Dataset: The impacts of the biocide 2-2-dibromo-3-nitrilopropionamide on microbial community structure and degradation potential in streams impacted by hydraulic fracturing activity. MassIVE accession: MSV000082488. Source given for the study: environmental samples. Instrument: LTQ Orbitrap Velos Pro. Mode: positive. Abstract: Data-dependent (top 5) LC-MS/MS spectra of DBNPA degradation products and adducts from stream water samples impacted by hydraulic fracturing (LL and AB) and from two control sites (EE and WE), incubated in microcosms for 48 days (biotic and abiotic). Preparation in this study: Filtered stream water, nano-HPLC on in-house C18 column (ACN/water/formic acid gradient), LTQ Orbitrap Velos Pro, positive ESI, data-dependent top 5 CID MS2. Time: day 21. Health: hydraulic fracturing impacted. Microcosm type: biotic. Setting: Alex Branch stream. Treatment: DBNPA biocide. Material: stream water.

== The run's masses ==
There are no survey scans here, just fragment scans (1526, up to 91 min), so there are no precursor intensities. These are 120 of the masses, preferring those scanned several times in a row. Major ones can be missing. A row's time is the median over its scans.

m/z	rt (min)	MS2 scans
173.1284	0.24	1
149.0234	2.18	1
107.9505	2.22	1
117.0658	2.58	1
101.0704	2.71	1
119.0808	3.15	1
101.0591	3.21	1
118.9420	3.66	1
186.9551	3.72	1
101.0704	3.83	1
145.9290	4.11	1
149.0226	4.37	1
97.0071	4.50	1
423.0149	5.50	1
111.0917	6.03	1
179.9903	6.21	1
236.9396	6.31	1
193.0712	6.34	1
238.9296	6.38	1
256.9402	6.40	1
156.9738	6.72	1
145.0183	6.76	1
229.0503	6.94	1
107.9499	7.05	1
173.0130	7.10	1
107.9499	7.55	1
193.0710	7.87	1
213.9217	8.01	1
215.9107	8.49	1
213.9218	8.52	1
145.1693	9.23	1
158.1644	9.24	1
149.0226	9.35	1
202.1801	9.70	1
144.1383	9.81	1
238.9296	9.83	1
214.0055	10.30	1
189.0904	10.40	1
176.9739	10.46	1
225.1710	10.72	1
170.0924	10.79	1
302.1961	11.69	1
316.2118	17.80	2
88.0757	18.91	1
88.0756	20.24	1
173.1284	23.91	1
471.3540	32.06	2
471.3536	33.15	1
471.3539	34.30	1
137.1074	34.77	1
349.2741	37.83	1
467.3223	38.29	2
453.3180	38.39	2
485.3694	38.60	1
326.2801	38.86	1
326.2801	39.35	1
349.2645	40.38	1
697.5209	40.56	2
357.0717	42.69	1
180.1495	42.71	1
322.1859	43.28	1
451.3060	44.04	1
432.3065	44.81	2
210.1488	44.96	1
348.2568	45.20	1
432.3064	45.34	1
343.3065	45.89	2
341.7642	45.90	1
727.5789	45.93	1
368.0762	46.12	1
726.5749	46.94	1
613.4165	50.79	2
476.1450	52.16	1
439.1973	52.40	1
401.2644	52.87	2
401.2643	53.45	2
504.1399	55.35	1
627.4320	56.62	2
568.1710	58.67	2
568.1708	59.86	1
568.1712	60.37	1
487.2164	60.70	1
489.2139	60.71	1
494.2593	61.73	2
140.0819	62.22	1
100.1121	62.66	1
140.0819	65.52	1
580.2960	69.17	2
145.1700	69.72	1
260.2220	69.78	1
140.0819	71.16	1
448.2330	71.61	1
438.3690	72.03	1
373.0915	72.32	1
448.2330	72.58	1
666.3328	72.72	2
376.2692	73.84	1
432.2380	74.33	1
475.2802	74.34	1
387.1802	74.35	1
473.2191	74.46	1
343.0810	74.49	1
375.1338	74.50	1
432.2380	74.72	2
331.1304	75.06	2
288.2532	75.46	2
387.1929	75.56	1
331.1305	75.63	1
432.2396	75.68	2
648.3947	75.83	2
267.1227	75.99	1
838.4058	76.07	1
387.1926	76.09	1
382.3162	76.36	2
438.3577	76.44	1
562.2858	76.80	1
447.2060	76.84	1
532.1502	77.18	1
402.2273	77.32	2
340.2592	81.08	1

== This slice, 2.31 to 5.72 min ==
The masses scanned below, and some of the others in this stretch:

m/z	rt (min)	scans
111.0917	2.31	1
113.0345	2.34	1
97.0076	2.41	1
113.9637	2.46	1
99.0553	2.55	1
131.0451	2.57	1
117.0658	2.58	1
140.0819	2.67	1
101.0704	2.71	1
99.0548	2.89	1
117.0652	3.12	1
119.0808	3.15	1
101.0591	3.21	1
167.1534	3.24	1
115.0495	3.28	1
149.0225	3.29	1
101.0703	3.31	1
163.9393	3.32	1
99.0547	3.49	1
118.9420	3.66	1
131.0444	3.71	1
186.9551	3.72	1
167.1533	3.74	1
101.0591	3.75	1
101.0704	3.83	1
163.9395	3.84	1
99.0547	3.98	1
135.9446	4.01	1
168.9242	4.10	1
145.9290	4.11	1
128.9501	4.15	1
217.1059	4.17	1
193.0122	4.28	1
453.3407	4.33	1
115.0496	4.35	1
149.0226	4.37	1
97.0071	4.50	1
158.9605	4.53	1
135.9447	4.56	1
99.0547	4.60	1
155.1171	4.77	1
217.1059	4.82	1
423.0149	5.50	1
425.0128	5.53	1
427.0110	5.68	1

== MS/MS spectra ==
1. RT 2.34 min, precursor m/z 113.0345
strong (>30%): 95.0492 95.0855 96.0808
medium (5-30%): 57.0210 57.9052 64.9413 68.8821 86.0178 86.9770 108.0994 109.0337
Ion C4H5N2O2+, likely [M+H]+ of C4H4N2O2; structure open. Some main peaks are unassigned, so the spectrum may be mixed.

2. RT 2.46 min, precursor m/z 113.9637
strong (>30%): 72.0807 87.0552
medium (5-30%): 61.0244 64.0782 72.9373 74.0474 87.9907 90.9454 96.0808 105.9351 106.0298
Not annotated.

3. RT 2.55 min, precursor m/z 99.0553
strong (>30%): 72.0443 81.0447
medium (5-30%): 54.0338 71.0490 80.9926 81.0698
Ion C4H7N2O+, likely [M+H]+ of C4H6N2O; structure open. Estimated probability 1.00.
Chance of each structure for C4H6N2O [M+H]+:
  0.20 1H-imidazol-5-ylmethanol, OCc1cnc[nH]1
  0.09 4,5-dihydropyrimidin-5-ol, OC1C=NC=NC1
  0.03 N-(cyanomethyl)acetamide, CC(=O)NCC#N
  0.68 not listed
Annotated peaks:
  54.0338 = C3H4N+ (CH3NO lost)
  72.0443 = C3H6NO+ (HCN lost)
  81.0447 = C4H5N2+ (H2O lost)

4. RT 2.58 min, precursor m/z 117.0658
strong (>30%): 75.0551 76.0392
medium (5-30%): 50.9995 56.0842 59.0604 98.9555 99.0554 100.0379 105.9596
Tentative composition C4H9N2O2+. Estimated probability 0.87. Likely class: Carboxylic acids and derivatives.
Annotated peaks:
  59.0604 = C2H7N2+ (C2H2O2 lost)
  75.0551 = C2H7N2O+ (C2H2O lost)
  76.0392 = C2H6NO2+ (C2H3N lost)
  99.0554 = C4H7N2O+ (H2O lost)

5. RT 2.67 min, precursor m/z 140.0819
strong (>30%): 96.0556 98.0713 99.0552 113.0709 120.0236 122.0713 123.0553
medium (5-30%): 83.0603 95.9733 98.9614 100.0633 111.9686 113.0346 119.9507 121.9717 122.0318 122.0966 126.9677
Composition C6H10N3O+; not identified further. Estimated probability 0.94.
Annotated peaks:
  83.0603 = C4H7N2+ (C2H3NO lost)
  96.0556 = C4H6N3+ (C2H4O lost)
  98.0713 = C4H8N3+ (C2H2O lost)
  99.0552 = C4H7N2O+ (C2H3N lost)
  113.0709 = C5H9N2O+ (HCN lost)
  122.0713 = C6H8N3+ (H2O lost)
  123.0553 = C6H7N2O+ (NH3 lost)

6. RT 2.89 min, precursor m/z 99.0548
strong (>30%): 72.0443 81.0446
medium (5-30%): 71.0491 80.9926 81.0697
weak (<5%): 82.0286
Ion C4H7N2O+, likely [M+H]+ of C4H6N2O; structure open. Estimated probability 0.99.
Chance of each structure for C4H6N2O [M+H]+:
  0.20 1H-imidazol-5-ylmethanol, OCc1cnc[nH]1
  0.09 4,5-dihydropyrimidin-5-ol, OC1C=NC=NC1
  0.03 N-(cyanomethyl)acetamide, CC(=O)NCC#N
  0.68 not listed
Annotated peaks:
  72.0443 = C3H6NO+ (HCN lost)
  81.0446 = C4H5N2+ (H2O lost)
  82.0286 = C4H4NO+ (NH3 lost)

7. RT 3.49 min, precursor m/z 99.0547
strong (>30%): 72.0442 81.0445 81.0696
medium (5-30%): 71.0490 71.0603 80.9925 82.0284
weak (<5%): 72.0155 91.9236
Ion C4H7N2O+, likely [M+H]+ of C4H6N2O; structure open. Estimated probability 1.00.
Chance of each structure for C4H6N2O [M+H]+:
  0.20 1H-imidazol-5-ylmethanol, OCc1cnc[nH]1
  0.09 4,5-dihydropyrimidin-5-ol, OC1C=NC=NC1
  0.03 N-(cyanomethyl)acetamide, CC(=O)NCC#N
  0.68 not listed
Annotated peaks:
  71.0603 = C3H7N2+ (CO lost)
  72.0442 = C3H6NO+ (HCN lost)
  81.0445 = C4H5N2+ (H2O lost)
  82.0284 = C4H4NO+ (NH3 lost)

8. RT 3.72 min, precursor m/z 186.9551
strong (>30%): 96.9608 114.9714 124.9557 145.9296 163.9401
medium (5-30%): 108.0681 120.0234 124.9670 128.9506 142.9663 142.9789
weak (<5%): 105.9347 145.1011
Reads as inorganic or metal-containing ion. Estimated probability 0.80.

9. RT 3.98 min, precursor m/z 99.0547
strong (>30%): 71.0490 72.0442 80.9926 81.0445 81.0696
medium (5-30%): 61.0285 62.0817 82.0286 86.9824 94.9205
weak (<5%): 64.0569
Ion C4H7N2O+, likely [M+H]+ of C4H6N2O; structure open. Estimated probability 0.99.
Chance of each structure for C4H6N2O [M+H]+:
  0.20 1H-imidazol-5-ylmethanol, OCc1cnc[nH]1
  0.09 4,5-dihydropyrimidin-5-ol, OC1C=NC=NC1
  0.03 N-(cyanomethyl)acetamide, CC(=O)NCC#N
  0.68 not listed
Annotated peaks:
  72.0442 = C3H6NO+ (HCN lost)
  81.0445 = C4H5N2+ (H2O lost)
  82.0286 = C4H4NO+ (NH3 lost)

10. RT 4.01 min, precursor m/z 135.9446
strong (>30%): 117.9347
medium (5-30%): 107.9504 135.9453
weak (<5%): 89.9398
Reads as inorganic or metal-containing ion. Estimated probability 0.80.

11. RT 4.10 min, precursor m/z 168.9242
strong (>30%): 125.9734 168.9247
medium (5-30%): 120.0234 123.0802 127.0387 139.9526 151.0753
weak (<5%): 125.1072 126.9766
Reads as iron adduct ion (FeCH5O4S+). A better scan would help confirm this. Estimated probability 0.61.

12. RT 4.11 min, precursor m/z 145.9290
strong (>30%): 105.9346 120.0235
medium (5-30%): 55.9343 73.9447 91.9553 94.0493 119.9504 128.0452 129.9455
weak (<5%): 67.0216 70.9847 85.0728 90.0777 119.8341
Reads as inorganic or metal-containing ion. Estimated probability 0.80.

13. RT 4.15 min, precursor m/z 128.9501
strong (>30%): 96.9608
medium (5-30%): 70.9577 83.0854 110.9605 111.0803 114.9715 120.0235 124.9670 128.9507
Reads as inorganic or metal-containing ion. Estimated probability 0.80.

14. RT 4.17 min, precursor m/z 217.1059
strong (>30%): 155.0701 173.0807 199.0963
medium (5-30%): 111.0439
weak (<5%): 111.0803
Tentative composition C10H17O5+. The call may need more than this one scan. Estimated probability 0.78.
Chance of each structure:
  0.27 Lactone G (AA-DEG), O=C1CCCCC(=O)OCCOCCO1 as [M+H]+
  0.07 bis(2-hydroxyethyl) hexanedioate, O=C(CCCCC(=O)OCCO)OCCO as [M+H-H2O]+
  0.07 6-[2-(2-hydroxyethoxy)ethoxy]-6-oxohexanoic acid, O=C(O)CCCCC(=O)OCCOCCO as [M+H-H2O]+
  0.59 not listed
Annotated peaks:
  111.0439 = C6H7O2+ (C4H10O3 lost)
  111.0803 = C7H11O+ (C3H6O4 lost)
  155.0701 = C8H11O3+ (C2H6O2 lost)
  173.0807 = C8H13O4+ (C2H4O lost)
  199.0963 = C10H15O4+ (H2O lost)

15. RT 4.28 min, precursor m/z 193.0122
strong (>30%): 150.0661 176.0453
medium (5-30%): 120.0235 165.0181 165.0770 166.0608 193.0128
Tentative composition C9H5O5+. A better scan would help confirm this. Some main peaks are unassigned, so the spectrum may be mixed.

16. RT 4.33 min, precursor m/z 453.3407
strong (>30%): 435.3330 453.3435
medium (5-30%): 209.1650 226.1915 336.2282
Tentatively O=C1CCCCC(=O)NCCCCCCNC(=O)CCCCC(=O)NCCCCCCN1 (C24H44N4O4, [M+H]+). Estimated probability 0.64. Likely class: Lactams.
Chance of each structure for C24H44N4O4 [M+H]+:
  0.64 O=C1CCCCC(=O)NCCCCCCNC(=O)CCCCC(=O)NCCCCCCN1
  0.08 O=C1CCCCCNC(=O)CCCCCNC(=O)CCCCCNC(=O)CCCCCN1
  0.28 not listed
Annotated peaks:
  209.1650 = C12H21N2O+
  226.1915 = C12H24N3O+
  336.2282 = C18H30N3O3+ (C6H15NO lost)
  435.3330 = C24H43N4O3+ (H2O lost)
  453.3435 = precursor

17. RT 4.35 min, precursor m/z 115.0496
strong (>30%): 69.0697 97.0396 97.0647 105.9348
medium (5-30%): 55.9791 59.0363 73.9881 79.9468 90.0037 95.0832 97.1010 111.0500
Precursor loses H2O to 97.0396. By mass alone: 97.0396 C4H5N2O+.

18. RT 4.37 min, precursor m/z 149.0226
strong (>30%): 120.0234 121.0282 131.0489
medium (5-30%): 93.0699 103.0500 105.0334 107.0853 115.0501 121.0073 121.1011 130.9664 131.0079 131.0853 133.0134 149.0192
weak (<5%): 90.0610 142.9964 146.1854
Tentative composition C8H5O3+. The call may need more than this one scan. Some main peaks are unassigned, so the spectrum may be mixed.

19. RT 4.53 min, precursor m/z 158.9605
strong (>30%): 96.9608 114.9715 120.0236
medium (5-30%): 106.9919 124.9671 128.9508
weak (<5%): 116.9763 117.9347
Reads as inorganic or metal-containing ion. Estimated probability 0.80.

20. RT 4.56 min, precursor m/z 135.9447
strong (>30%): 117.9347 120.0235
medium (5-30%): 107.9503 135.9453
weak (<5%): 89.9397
Reads as inorganic or metal-containing ion. Estimated probability 0.80.

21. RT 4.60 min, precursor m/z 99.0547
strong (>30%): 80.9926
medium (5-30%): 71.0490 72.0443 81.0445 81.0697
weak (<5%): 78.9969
Ion C4H7N2O+, likely [M+H]+ of C4H6N2O; structure open. Some main peaks are unassigned, so the spectrum may be mixed.

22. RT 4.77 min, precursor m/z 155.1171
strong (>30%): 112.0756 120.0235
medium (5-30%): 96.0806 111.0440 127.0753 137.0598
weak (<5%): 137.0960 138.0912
Ion C8H15N2O+, likely [M+H]+ of C8H14N2O; structure open. Estimated probability 0.87.
Annotated peaks:
  96.0806 = C6H10N+ (C2H5NO lost)
  112.0756 = C6H10NO+ (C2H5N lost)
  138.0912 = C8H12NO+ (NH3 lost)

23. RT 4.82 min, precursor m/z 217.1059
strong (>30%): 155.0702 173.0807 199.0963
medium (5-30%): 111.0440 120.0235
Tentative composition C10H17O5+. The call may need more than this one scan. Estimated probability 0.70.
Chance of each structure:
  0.09 bis(2-hydroxyethyl) hexanedioate, O=C(CCCCC(=O)OCCO)OCCO as [M+H-H2O]+
  0.09 Lactone G (AA-DEG), O=C1CCCCC(=O)OCCOCCO1 as [M+H]+
  0.06 6-[2-(2-hydroxyethoxy)ethoxy]-6-oxohexanoic acid, O=C(O)CCCCC(=O)OCCOCCO as [M+H-H2O]+
  0.76 not listed
Annotated peaks:
  111.0440 = C6H7O2+ (C4H10O3 lost)
  155.0702 = C8H11O3+ (C2H6O2 lost)
  173.0807 = C8H13O4+ (C2H4O lost)
  199.0963 = C10H15O4+ (H2O lost)

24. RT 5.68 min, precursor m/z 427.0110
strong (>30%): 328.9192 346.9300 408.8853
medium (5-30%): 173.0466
Reads as inorganic or metal-containing ion. Estimated probability 0.80.

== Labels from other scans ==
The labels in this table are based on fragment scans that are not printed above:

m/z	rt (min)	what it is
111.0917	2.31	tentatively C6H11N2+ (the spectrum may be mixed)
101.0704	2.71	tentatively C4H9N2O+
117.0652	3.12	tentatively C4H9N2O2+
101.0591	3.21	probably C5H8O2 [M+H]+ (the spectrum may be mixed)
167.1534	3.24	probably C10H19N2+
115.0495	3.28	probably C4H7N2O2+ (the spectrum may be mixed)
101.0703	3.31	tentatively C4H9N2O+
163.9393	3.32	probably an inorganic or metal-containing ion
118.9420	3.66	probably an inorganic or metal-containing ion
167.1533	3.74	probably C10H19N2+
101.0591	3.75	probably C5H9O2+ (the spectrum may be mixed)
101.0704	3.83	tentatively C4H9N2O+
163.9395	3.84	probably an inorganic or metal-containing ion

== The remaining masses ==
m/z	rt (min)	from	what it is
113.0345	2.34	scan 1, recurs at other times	probably C4H4N2O2 [M+H]+ (the spectrum may be mixed) (perhaps background, or a peak's tail)
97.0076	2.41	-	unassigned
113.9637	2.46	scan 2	unassigned
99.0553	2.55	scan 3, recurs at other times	probably C4H6N2O [M+H]+ (perhaps background, or a peak's tail)
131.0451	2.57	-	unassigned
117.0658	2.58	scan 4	tentatively C4H9N2O2+
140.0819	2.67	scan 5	C6H10N3O+
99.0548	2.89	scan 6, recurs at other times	probably C4H6N2O [M+H]+ (perhaps background, or a peak's tail)
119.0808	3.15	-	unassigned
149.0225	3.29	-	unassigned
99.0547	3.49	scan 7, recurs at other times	probably C4H6N2O [M+H]+ (perhaps background, or a peak's tail)
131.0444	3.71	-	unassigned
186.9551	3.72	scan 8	probably an inorganic or metal-containing ion
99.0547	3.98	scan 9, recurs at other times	probably C4H6N2O [M+H]+ (perhaps background, or a peak's tail)
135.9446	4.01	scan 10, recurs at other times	probably an inorganic or metal-containing ion (perhaps background, or a peak's tail)
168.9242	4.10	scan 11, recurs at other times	probably an iron adduct ion (perhaps background, or a peak's tail)
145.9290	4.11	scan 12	probably an inorganic or metal-containing ion
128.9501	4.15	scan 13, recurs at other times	probably an inorganic or metal-containing ion (perhaps background, or a peak's tail)
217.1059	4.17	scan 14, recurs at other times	tentatively C10H17O5+ (perhaps background, or a peak's tail)
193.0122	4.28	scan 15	tentatively C9H5O5+ (the spectrum may be mixed)
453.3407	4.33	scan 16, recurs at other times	tentatively O=C1CCCCC(=O)NCCCCCCNC(=O)CCCCC(=O)NCCCCCCN1, C24H44N4O4 [M+H]+, usually a lab contaminant (perhaps background, or a peak's tail)
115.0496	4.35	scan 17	unassigned
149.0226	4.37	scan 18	tentatively C8H5O3+ (the spectrum may be mixed)
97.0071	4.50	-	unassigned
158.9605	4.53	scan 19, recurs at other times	probably an inorganic or metal-containing ion (perhaps background, or a peak's tail)
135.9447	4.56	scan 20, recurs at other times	probably an inorganic or metal-containing ion (perhaps background, or a peak's tail)
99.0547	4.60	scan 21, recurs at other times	probably C4H6N2O [M+H]+ (the spectrum may be mixed) (perhaps background, or a peak's tail)
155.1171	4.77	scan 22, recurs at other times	probably C8H14N2O [M+H]+ (perhaps background, or a peak's tail)
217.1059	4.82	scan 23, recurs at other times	tentatively C10H17O5+ (perhaps background, or a peak's tail)
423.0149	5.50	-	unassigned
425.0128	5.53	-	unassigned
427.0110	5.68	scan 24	probably an inorganic or metal-containing ion